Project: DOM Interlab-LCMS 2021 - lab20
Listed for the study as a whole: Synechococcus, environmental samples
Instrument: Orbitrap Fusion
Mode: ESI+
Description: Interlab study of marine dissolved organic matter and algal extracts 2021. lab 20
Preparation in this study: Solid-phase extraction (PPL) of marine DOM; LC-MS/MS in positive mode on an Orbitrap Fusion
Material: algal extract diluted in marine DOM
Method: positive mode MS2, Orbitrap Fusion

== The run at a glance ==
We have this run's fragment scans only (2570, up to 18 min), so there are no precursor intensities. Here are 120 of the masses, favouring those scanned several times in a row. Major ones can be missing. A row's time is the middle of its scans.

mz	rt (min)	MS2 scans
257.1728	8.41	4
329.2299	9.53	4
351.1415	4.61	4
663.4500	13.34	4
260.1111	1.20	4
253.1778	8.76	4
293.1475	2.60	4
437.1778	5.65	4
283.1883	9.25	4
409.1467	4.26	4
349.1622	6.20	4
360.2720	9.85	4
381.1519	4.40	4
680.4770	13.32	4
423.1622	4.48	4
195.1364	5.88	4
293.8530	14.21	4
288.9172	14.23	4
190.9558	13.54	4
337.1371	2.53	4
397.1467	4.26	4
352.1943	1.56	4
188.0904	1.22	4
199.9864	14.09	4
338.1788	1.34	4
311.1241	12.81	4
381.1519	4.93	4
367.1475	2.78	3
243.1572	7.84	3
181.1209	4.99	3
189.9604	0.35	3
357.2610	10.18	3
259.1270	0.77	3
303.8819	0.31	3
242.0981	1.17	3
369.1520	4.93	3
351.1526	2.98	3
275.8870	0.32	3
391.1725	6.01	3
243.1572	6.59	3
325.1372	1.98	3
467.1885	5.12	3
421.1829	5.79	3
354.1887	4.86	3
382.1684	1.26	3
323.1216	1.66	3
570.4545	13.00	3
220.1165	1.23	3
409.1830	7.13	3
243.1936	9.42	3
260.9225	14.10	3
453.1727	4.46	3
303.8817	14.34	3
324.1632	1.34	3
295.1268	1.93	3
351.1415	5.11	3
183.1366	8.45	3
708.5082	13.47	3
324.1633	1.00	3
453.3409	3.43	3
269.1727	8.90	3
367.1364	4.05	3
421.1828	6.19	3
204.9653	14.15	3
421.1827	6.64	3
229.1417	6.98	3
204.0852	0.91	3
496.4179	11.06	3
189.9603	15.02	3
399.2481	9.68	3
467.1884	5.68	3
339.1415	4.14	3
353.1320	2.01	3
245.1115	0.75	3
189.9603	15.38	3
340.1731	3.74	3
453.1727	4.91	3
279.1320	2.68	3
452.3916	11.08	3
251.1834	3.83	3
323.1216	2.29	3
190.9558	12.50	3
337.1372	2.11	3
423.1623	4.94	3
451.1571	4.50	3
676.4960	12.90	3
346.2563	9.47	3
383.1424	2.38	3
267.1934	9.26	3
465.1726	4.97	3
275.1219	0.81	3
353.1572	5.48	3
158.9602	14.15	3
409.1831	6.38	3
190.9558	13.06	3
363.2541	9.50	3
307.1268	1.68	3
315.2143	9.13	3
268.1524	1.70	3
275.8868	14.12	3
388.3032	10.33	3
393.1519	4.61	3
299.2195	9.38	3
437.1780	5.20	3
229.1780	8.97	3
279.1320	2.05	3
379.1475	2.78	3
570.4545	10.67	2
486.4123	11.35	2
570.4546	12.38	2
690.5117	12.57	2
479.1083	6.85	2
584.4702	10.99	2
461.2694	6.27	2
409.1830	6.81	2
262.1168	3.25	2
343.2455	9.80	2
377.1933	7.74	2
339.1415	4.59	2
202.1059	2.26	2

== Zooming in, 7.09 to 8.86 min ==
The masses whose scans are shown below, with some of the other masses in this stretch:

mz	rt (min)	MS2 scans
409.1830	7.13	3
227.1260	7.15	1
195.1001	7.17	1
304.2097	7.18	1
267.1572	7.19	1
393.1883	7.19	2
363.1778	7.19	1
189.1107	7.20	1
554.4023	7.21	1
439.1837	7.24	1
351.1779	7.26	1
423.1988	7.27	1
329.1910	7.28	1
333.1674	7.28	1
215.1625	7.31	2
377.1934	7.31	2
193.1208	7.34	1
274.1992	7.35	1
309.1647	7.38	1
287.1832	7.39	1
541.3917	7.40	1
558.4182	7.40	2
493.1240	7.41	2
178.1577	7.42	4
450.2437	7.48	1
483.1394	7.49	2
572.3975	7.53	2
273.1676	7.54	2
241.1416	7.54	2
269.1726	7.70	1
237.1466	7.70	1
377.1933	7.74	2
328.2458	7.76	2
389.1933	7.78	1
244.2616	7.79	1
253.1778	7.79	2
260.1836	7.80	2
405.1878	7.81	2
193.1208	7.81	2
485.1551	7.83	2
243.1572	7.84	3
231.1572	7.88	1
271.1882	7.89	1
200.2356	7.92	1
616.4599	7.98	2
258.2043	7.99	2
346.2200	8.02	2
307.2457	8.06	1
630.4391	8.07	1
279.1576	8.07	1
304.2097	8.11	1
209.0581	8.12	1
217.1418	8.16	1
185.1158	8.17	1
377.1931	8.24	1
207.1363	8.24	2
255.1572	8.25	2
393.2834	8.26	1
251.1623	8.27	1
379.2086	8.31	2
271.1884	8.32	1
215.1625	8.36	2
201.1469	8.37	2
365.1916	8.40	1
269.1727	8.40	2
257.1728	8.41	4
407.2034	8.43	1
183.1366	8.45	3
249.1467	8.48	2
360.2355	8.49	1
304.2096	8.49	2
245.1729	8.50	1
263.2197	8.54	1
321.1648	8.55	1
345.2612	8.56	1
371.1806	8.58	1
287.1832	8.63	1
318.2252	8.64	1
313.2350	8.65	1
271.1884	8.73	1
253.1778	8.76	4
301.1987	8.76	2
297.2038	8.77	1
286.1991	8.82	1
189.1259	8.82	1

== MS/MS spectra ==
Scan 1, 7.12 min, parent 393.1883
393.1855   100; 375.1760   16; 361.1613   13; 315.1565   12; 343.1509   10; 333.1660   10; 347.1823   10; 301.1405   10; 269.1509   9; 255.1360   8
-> Likely formula C21H28O7 ([M+H]+, ion C21H29O7+). Estimated probability 0.77.
Peaks: 393.1855 precursor; 375.1760 C21H27O6+ (loss of H2O); 361.1613 C20H25O6+ (loss of CH4O); 347.1823 C20H27O5+ (loss of CH2O2); 343.1509 C20H23O5+; 333.1660 C19H25O5+ (loss of C2H4O2); 315.1565 C19H23O4+ (loss of C2H6O3); 301.1405 C18H21O4+ (loss of C3H8O3); 269.1509 C18H21O2+; 255.1360 C17H19O2+

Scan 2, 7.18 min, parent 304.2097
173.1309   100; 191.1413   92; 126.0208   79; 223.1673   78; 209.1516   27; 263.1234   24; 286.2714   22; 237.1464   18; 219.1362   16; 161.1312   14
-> Likely formula C15H26O5 ([M+NH4]+, ion C15H30NO5+). Estimated probability 0.99.
Peaks: 237.1464 C14H21O3+; 223.1673 C14H23O2+; 219.1362 C14H19O2+; 209.1516 C13H21O2+; 191.1413 C13H19O+; 173.1309 C13H17+; 161.1312 C12H17+

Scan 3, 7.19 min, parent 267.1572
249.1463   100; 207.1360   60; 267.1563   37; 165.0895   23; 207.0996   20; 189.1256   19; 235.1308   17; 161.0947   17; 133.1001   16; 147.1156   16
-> Ion formula C15H23O4+; adduct and structure open. Estimated probability 0.99.
Peaks: 267.1563 precursor; 249.1463 C15H21O3+ (loss of H2O); 235.1308 C14H19O3+ (loss of CH4O); 207.1360 C13H19O2+ (loss of C2H4O2); 207.0996 C12H15O3+ (loss of C3H8O); 189.1256 C13H17O+ (loss of C2H6O3); 165.0895 C10H13O2+; 161.0947 C11H13O+; 147.1156 C11H15+; 133.1001 C10H13+

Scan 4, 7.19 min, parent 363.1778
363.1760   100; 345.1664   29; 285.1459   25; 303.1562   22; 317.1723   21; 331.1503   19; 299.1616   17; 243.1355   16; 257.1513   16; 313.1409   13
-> Ion formula C20H27O6+; adduct and structure open. Estimated probability 1.00.
Peaks: 363.1760 precursor; 345.1664 C20H25O5+ (loss of H2O); 331.1503 C19H23O5+ (loss of CH4O); 317.1723 C19H25O4+ (loss of CH2O2); 313.1409 C19H21O4+; 303.1562 C18H23O4+ (loss of C2H4O2); 299.1616 C19H23O3+ (loss of CH2O2 + H2O); 285.1459 C18H21O3+ (loss of C2H6O3); 257.1513 C17H21O2+; 243.1355 C16H19O2+

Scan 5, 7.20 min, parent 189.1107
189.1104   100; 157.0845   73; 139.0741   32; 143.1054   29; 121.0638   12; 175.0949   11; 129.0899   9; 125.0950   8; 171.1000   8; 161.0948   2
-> Ion formula C9H17O4+; adduct and structure open. Estimated probability 1.00.
Peaks: 189.1104 precursor; 175.0949 C8H15O4+ (loss of CH2); 171.1000 C9H15O3+ (loss of H2O); 157.0845 C8H13O3+ (loss of CH4O); 143.1054 C8H15O2+ (loss of CH2O2); 139.0741 C8H11O2+; 129.0899 C7H13O2+ (loss of C2H4O2); 125.0950 C8H13O+ (loss of CH2O2 + H2O); 121.0638 C8H9O+

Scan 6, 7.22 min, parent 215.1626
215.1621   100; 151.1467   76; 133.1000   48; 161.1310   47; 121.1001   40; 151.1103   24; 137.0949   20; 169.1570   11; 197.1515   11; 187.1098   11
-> Likely formula C12H22O3 ([M+H]+, ion C12H23O3+). Estimated probability 0.97.
Peaks: 215.1621 precursor; 197.1515 C12H21O2+ (loss of H2O); 169.1570 C11H21O+ (loss of CH2O2); 161.1310 C12H17+ (loss of 3 H2O); 151.1467 C11H19+ (loss of CH2O2 + H2O); 151.1103 C10H15O+; 137.0949 C9H13O+; 133.1000 C10H13+; 121.1001 C9H13+

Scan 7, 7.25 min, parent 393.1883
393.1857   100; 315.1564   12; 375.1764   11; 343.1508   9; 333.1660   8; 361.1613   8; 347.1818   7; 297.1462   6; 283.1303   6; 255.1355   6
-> Likely formula C21H28O7 ([M+H]+, ion C21H29O7+). Estimated probability 0.77.
Peaks: 393.1857 precursor; 375.1764 C21H27O6+ (loss of H2O); 361.1613 C20H25O6+ (loss of CH4O); 347.1818 C20H27O5+ (loss of CH2O2); 343.1508 C20H23O5+; 333.1660 C19H25O5+ (loss of C2H4O2); 315.1564 C19H23O4+ (loss of C2H6O3); 297.1462 C19H21O3+; 283.1303 C18H19O3+; 255.1355 C17H19O2+

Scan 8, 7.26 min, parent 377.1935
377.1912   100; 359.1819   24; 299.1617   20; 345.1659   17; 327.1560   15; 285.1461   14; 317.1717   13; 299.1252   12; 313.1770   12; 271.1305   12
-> Ion formula C21H29O6+; adduct and structure open. Estimated probability 1.00.
Peaks: 377.1912 precursor; 359.1819 C21H27O5+ (loss of H2O); 345.1659 C20H25O5+ (loss of CH4O); 327.1560 C20H23O4+; 317.1717 C19H25O4+ (loss of C2H4O2); 313.1770 C20H25O3+ (loss of CH2O2 + H2O); 299.1617 C19H23O3+ (loss of C2H6O3); 299.1252 C18H19O4+; 285.1461 C18H21O3+ (loss of C3H8O3); 271.1305 C17H19O3+

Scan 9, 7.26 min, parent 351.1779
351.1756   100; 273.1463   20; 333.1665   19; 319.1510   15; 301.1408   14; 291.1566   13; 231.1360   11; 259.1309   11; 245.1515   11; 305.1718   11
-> Likely formula C19H26O6 ([M+H]+, ion C19H27O6+). Estimated probability 0.89.
Peaks: 351.1756 precursor; 333.1665 C19H25O5+ (loss of H2O); 319.1510 C18H23O5+ (loss of CH4O); 305.1718 C18H25O4+ (loss of CH2O2); 301.1408 C18H21O4+; 291.1566 C17H23O4+ (loss of C2H4O2); 273.1463 C17H21O3+ (loss of C2H6O3); 259.1309 C16H19O3+ (loss of C3H8O3); 245.1515 C16H21O2+; 231.1360 C15H19O2+

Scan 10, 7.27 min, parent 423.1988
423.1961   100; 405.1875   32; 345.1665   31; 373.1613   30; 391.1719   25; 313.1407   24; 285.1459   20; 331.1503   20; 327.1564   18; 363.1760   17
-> Tentative composition C22H31O8+. Estimated probability 0.82.
Peaks: 423.1961 precursor; 405.1875 C22H29O7+ (loss of H2O); 391.1719 C21H27O7+ (loss of CH4O); 373.1613 C21H25O6+; 363.1760 C20H27O6+ (loss of C2H4O2); 345.1665 C20H25O5+ (loss of C2H6O3); 331.1503 C19H23O5+ (loss of C3H8O3); 327.1564 C20H23O4+; 313.1407 C19H21O4+; 285.1459 C18H21O3+

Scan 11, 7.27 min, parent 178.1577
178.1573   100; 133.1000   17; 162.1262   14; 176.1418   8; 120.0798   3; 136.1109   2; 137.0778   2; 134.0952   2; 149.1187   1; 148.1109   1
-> Likely formula C12H19N ([M+H]+, ion C12H20N+). Estimated probability 0.98.
Candidates for C12H19N [M+H]+, with the chance of each: 2,6-Diisopropylaniline, CC(C)c1cccc(C(C)C)c1N: 0.31; none of these: 0.69
Peaks: 178.1573 precursor; 162.1262 C11H16N+ (loss of CH4); 148.1109 C10H14N+ (loss of C2H6); 136.1109 C9H14N+ (loss of C3H6); 134.0952 C9H12N+ (loss of C3H8); 133.1000 C10H13+ (loss of C2H7N); 120.0798 C8H10N+ (loss of C4H10)

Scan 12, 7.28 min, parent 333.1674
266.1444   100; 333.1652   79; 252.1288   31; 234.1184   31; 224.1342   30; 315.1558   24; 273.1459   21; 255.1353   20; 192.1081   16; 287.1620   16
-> Elutes with scan 9, and together they fit one molecule, C19H26O6, as [M+H]+ there and [M+H-H2O]+ here. The ion is then C19H25O5+.

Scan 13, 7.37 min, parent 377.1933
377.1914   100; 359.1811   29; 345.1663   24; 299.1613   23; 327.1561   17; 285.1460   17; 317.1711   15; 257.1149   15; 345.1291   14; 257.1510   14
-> Likely formula C21H28O6 ([M+H]+, ion C21H29O6+). Estimated probability 0.90.
Peaks: 377.1914 precursor; 359.1811 C21H27O5+ (loss of H2O); 345.1663 C20H25O5+ (loss of CH4O); 327.1561 C20H23O4+; 317.1711 C19H25O4+ (loss of C2H4O2); 299.1613 C19H23O3+ (loss of C2H6O3); 285.1460 C18H21O3+ (loss of C3H8O3); 257.1510 C17H21O2+; 257.1149 C16H17O3+

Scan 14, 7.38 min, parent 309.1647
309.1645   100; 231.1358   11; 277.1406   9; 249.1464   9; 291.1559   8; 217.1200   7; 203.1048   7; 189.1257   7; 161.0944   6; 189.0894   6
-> Likely formula C15H26O5 ([M+Na]+, ion C15H26NaO5+). Another ion of the same compound would help confirm this. Estimated probability 0.78.
Peaks: 309.1645 precursor; 249.1464 C15H21O3+; 231.1358 C15H19O2+; 217.1200 C14H17O2+; 203.1048 C13H15O2+; 189.1257 C13H17O+; 189.0894 C12H13O2+; 161.0944 C11H13O+

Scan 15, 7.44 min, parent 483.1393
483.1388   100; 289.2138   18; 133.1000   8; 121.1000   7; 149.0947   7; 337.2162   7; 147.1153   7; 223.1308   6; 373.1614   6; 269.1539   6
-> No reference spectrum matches. Formula: undetermined. Low-mass fragments fit 149.0947 C10H13O+, 147.1153 C11H15+, 133.1000 C10H13+, 121.1000 C9H13+.

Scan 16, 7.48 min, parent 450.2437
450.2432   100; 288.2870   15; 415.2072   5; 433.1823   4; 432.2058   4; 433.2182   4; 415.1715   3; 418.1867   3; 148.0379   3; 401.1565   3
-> Tentative composition C22H37NNaO7+. Another ion of the same compound would help confirm this.

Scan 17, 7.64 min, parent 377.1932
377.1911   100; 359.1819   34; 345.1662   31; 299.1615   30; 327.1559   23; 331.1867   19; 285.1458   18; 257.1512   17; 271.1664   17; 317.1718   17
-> Likely formula C21H28O6 ([M+H]+, ion C21H29O6+). Estimated probability 0.88.
Peaks: 377.1911 precursor; 359.1819 C21H27O5+ (loss of H2O); 345.1662 C20H25O5+ (loss of CH4O); 331.1867 C20H27O4+ (loss of CH2O2); 327.1559 C20H23O4+; 317.1718 C19H25O4+ (loss of C2H4O2); 299.1615 C19H23O3+ (loss of C2H6O3); 285.1458 C18H21O3+ (loss of C3H8O3); 271.1664 C18H23O2+; 257.1512 C17H21O2+

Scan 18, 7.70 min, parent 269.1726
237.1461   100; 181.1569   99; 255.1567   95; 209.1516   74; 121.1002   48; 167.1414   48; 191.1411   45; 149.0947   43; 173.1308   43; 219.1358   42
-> Ion formula C15H25O4+; adduct and structure open. Estimated probability 1.00.
Peaks: 255.1567 C14H23O4+ (loss of CH2); 237.1461 C14H21O3+ (loss of CH4O); 219.1358 C14H19O2+; 209.1516 C13H21O2+ (loss of C2H4O2); 191.1411 C13H19O+ (loss of C2H6O3); 181.1569 C12H21O+ (loss of C3H4O3); 173.1308 C13H17+; 167.1414 C11H19O+; 149.0947 C10H13O+; 121.1002 C9H13+

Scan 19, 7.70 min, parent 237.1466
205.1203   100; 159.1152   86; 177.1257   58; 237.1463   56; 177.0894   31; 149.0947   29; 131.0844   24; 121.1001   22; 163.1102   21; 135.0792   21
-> Ion formula C14H21O3+; adduct and structure open. Estimated probability 1.00.
Peaks: 237.1463 precursor; 205.1203 C13H17O2+ (loss of CH4O); 177.1257 C12H17O+ (loss of C2H4O2); 177.0894 C11H13O2+ (loss of C3H8O); 163.1102 C11H15O+ (loss of C3H6O2); 159.1152 C12H15+ (loss of C2H6O3); 149.0947 C10H13O+ (loss of C4H8O2); 135.0792 C9H11O+; 131.0844 C10H11+; 121.1001 C9H13+

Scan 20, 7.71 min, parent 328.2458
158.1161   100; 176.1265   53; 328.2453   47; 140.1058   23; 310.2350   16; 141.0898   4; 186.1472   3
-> [M+H]+ of C18H33NO4; probably CC(C)CC1NC(=O)CCCCCCCC(C)OC(=O)CC1O or a near isomer. Estimated probability 0.76.
Candidates for C18H33NO4 [M+H]+, with the chance of each: CC(C)CC1NC(=O)CCCCCCCC(C)OC(=O)CC1O: 0.16; none of these: 0.84
Peaks: 328.2453 precursor; 310.2350 C18H32NO3+ (loss of H2O); 176.1265 C8H18NO3+; 158.1161 C8H16NO2+; 140.1058 C8H14NO+

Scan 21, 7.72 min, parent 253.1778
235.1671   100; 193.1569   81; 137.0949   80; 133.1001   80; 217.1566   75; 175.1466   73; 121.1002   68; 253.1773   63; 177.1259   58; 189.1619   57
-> Likely formula C15H24O3 ([M+H]+, ion C15H25O3+). Estimated probability 0.83.
Candidates for C15H24O3 [M+H]+, with the chance of each: CC1CCC2C(C)(C)OC3OC4(C)CCC1C32O4: 0.07; tricinonoic acid, C=C(C=CC(CCC(C)=O)C(C)C)CCC(=O)O: 0.04; none of these: 0.89
Peaks: 253.1773 precursor; 235.1671 C15H23O2+ (loss of H2O); 217.1566 C15H21O+ (loss of 2 H2O); 193.1569 C13H21O+ (loss of C2H4O2); 189.1619 C14H21+ (loss of CH2O2 + H2O); 177.1259 C12H17O+ (loss of C3H8O2); 175.1466 C13H19+ (loss of C2H6O3); 137.0949 C9H13O+; 133.1001 C10H13+; 121.1002 C9H13+

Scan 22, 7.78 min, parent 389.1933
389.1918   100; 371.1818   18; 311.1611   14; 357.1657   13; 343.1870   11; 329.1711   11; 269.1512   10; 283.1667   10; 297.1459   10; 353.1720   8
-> Ion formula C22H29O6+; adduct and structure open. Estimated probability 1.00.
Peaks: 389.1918 precursor; 371.1818 C22H27O5+ (loss of H2O); 357.1657 C21H25O5+ (loss of CH4O); 353.1720 C22H25O4+ (loss of 2 H2O); 343.1870 C21H27O4+ (loss of CH2O2); 329.1711 C20H25O4+ (loss of C2H4O2); 311.1611 C20H23O3+ (loss of C2H6O3); 297.1459 C19H21O3+ (loss of C3H8O3); 283.1667 C19H23O2+; 269.1512 C18H21O2+

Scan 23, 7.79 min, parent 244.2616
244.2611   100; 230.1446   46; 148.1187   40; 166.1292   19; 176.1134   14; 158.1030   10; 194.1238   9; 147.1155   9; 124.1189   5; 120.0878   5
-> Tentative composition C15H34NO+. Some main peaks are unassigned, so the spectrum may be mixed.

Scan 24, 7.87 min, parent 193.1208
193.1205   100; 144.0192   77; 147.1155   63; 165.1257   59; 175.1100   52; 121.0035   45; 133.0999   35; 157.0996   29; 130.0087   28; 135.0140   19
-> Ion formula C12H17O2+; adduct and structure open. Estimated probability 0.99.
Peaks: 193.1205 precursor; 175.1100 C12H15O+ (loss of H2O); 165.1257 C11H17O+ (loss of CO); 157.0996 C12H13+ (loss of 2 H2O); 147.1155 C11H15+ (loss of CH2O2); 133.0999 C10H13+ (loss of C2H4O2)

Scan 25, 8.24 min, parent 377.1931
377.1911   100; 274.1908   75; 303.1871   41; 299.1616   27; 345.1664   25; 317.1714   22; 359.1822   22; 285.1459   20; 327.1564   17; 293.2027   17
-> Likely formula C21H28O6 ([M+H]+, ion C21H29O6+). Estimated probability 0.85.
Peaks: 377.1911 precursor; 359.1822 C21H27O5+ (loss of H2O); 345.1664 C20H25O5+ (loss of CH4O); 327.1564 C20H23O4+; 317.1714 C19H25O4+ (loss of C2H4O2); 299.1616 C19H23O3+ (loss of C2H6O3); 285.1459 C18H21O3+ (loss of C3H8O3); 274.1908 C18H26O2+•

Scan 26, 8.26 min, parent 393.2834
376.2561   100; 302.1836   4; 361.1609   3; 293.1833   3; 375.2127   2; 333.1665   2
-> Tentative composition C21H37N4O3+. Another ion of the same compound would help confirm this. Estimated probability 0.68.
Peaks: 376.2561 C21H34N3O3+ (loss of NH3)

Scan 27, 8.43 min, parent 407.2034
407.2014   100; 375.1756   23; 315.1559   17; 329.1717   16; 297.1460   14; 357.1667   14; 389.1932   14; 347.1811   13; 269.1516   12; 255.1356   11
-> Likely formula C22H30O7 ([M+H]+, ion C22H31O7+). Estimated probability 0.84.
Peaks: 407.2014 precursor; 389.1932 C22H29O6+ (loss of H2O); 357.1667 C21H25O5+; 329.1717 C20H25O4+ (loss of C2H6O3); 315.1559 C19H23O4+ (loss of C3H8O3); 297.1460 C19H21O3+; 269.1516 C18H21O2+; 255.1356 C17H19O2+

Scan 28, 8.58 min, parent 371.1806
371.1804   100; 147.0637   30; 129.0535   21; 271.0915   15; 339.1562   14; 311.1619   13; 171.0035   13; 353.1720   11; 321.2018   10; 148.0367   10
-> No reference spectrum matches. Ranked ion formulas (unconfirmed): C20H28NaO5+ 0.10. Low-mass fragments fit 147.0637 C6H11O4+, 129.0535 C6H9O3+.

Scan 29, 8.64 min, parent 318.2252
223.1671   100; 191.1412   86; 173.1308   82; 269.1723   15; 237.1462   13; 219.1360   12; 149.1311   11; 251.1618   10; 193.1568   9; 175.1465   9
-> Ion formula C16H32NO5+; adduct and structure open. Estimated probability 1.00.
Peaks: 269.1723 C15H25O4+; 251.1618 C15H23O3+; 237.1462 C14H21O3+; 223.1671 C14H23O2+; 219.1360 C14H19O2+; 193.1568 C13H21O+; 191.1412 C13H19O+; 175.1465 C13H19+; 173.1308 C13H17+; 149.1311 C11H17+

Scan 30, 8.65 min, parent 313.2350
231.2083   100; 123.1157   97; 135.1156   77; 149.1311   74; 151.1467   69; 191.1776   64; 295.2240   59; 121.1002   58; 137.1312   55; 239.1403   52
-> Ion formula C18H33O4+; adduct and structure open. Estimated probability 0.98.
Peaks: 295.2240 C18H31O3+ (loss of H2O); 231.2083 C17H27+; 191.1776 C14H23+; 151.1467 C11H19+; 149.1311 C11H17+; 137.1312 C10H17+; 135.1156 C10H15+; 123.1157 C9H15+; 121.1002 C9H13+

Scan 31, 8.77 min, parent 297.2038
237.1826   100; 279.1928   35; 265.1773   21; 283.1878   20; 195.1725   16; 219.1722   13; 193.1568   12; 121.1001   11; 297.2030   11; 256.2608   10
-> Ion formula C17H29O4+; adduct and structure open. Estimated probability 0.98.
Peaks: 297.2030 precursor; 283.1878 C16H27O4+ (loss of CH2); 279.1928 C17H27O3+ (loss of H2O); 265.1773 C16H25O3+ (loss of CH4O); 237.1826 C15H25O2+ (loss of C2H4O2); 219.1722 C15H23O+ (loss of C2H6O3); 195.1725 C13H23O+; 193.1568 C13H21O+; 121.1001 C9H13+

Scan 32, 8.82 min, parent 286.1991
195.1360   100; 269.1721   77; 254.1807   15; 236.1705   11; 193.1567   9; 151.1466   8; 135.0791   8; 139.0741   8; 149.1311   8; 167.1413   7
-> Ion formula C15H28NO4+; adduct and structure open. Estimated probability 1.00.
Peaks: 269.1721 C15H25O4+ (loss of NH3); 195.1360 C12H19O2+ (loss of C3H9NO2); 193.1567 C13H21O+ (loss of C2H7NO3); 167.1413 C11H19O+; 151.1466 C11H19+; 149.1311 C11H17+; 139.0741 C8H11O2+; 135.0791 C9H11O+

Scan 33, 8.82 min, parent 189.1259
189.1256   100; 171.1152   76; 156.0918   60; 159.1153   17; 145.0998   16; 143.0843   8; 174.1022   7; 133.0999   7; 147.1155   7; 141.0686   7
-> Ion formula C13H17O+; adduct and structure open. Estimated probability 1.00.
Peaks: 189.1256 precursor; 171.1152 C13H15+ (loss of H2O); 159.1153 C12H15+ (loss of CH2O); 156.0918 C12H12+•; 147.1155 C11H15+ (loss of C2H2O); 145.0998 C11H13+ (loss of C2H4O); 143.0843 C11H11+ (loss of C2H6O); 141.0686 C11H9+; 133.0999 C10H13+ (loss of C3H4O)

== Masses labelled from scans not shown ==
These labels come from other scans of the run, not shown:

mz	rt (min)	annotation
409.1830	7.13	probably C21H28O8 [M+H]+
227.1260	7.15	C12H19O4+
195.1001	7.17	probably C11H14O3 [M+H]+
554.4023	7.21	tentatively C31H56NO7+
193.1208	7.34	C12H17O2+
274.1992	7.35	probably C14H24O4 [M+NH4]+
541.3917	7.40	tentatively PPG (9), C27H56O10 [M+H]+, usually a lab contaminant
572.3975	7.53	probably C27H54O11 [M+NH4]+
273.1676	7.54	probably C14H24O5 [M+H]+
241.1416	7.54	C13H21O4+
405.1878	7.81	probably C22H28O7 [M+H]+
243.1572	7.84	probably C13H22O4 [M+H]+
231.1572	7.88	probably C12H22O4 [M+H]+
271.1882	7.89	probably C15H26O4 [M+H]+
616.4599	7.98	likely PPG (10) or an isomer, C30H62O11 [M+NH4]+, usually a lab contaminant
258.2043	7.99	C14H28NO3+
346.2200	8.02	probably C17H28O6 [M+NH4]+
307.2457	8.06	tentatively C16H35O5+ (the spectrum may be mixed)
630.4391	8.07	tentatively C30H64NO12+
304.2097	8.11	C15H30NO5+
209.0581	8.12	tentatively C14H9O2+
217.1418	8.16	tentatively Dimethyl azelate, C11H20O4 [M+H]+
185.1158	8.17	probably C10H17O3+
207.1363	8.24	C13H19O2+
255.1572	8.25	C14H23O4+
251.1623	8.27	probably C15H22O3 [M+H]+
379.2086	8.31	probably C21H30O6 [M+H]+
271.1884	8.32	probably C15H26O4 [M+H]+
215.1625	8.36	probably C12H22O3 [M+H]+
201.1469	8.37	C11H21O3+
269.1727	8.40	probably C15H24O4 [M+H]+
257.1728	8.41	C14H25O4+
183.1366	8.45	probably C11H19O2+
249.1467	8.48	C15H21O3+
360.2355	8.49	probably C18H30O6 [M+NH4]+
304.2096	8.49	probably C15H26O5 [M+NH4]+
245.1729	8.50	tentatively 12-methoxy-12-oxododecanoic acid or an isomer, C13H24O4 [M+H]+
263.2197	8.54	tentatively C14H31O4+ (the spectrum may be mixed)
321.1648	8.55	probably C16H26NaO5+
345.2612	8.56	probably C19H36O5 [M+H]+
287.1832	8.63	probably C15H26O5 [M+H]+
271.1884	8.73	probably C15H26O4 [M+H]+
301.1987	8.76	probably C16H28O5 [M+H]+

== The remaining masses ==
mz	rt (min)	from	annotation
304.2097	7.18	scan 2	probably C15H26O5 [M+NH4]+
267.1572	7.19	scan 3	C15H23O4+
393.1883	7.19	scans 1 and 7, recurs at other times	probably C21H28O7 [M+H]+ (perhaps background, or a peak's tail)
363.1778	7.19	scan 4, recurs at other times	C20H27O6+ (perhaps background, or a peak's tail)
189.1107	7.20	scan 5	C9H17O4+
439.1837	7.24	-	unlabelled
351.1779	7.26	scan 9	probably C19H26O6 [M+H]+
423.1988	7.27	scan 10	tentatively C22H31O8+
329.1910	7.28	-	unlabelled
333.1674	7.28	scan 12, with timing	probably [M+H-H2O]+ of the molecule that gives 351.1779 (C19H26O6)
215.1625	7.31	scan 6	probably C12H22O3 [M+H]+
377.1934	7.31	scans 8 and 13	probably C21H28O6 [M+H]+
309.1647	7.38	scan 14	probably C15H26O5 [M+Na]+
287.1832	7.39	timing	probably [M+H]+ of the molecule that gives 309.1647 (C15H26O5)
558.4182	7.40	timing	probably [M+NH4]+ of the molecule that gives 541.3917 (tentatively PPG (9)), usually a lab contaminant
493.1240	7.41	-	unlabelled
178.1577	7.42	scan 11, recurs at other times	probably C12H19N [M+H]+ (perhaps background, or a peak's tail)
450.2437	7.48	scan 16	tentatively C22H37NNaO7+
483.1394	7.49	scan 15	unlabelled
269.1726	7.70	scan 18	C15H25O4+
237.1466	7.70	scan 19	C14H21O3+
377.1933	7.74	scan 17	probably C21H28O6 [M+H]+
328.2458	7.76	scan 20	likely CC(C)CC1NC(=O)CCCCCCCC(C)OC(=O)CC1O or an isomer, C18H33NO4 [M+H]+
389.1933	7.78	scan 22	C22H29O6+
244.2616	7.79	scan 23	tentatively C15H34NO+ (the spectrum may be mixed)
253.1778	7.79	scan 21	probably C15H24O3 [M+H]+
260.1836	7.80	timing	probably [M+NH4]+ of the molecule that gives 243.1572 (C13H22O4)
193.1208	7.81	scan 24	C12H17O2+
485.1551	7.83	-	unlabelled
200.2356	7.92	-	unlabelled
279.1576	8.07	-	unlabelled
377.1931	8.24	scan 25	probably C21H28O6 [M+H]+
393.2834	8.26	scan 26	tentatively C21H37N4O3+
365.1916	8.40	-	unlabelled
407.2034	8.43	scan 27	probably C22H30O7 [M+H]+
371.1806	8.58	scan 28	unlabelled
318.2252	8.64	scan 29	C16H32NO5+
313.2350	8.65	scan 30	C18H33O4+
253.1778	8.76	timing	probably [M+H-H2O]+ of the molecule that gives 271.1884 (C15H26O4)
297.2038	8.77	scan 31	C17H29O4+
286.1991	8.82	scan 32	C15H28NO4+
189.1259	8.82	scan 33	C13H17O+

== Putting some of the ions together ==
- At 7.26 min, 2 masses probably come from one molecule, C19H26O6: 351.1779 [M+H]+ and 333.1674 [M+H-H2O]+.
- At 7.38 min, 2 masses probably come from one molecule, C15H26O5: 309.1647 [M+Na]+ and 287.1832 [M+H]+.
- At 7.40 min, 2 masses probably come from one molecule, tentatively PPG (9) (C27H56O10), usually a lab contaminant: 541.3917 [M+H]+ and 558.4182 [M+NH4]+.
- At 7.84 min, 2 masses probably come from one molecule, C13H22O4: 243.1572 [M+H]+ and 260.1836 [M+NH4]+.
- At 8.73 min, 2 masses probably come from one molecule, C15H26O4: 271.1884 [M+H]+ and 253.1778 [M+H-H2O]+.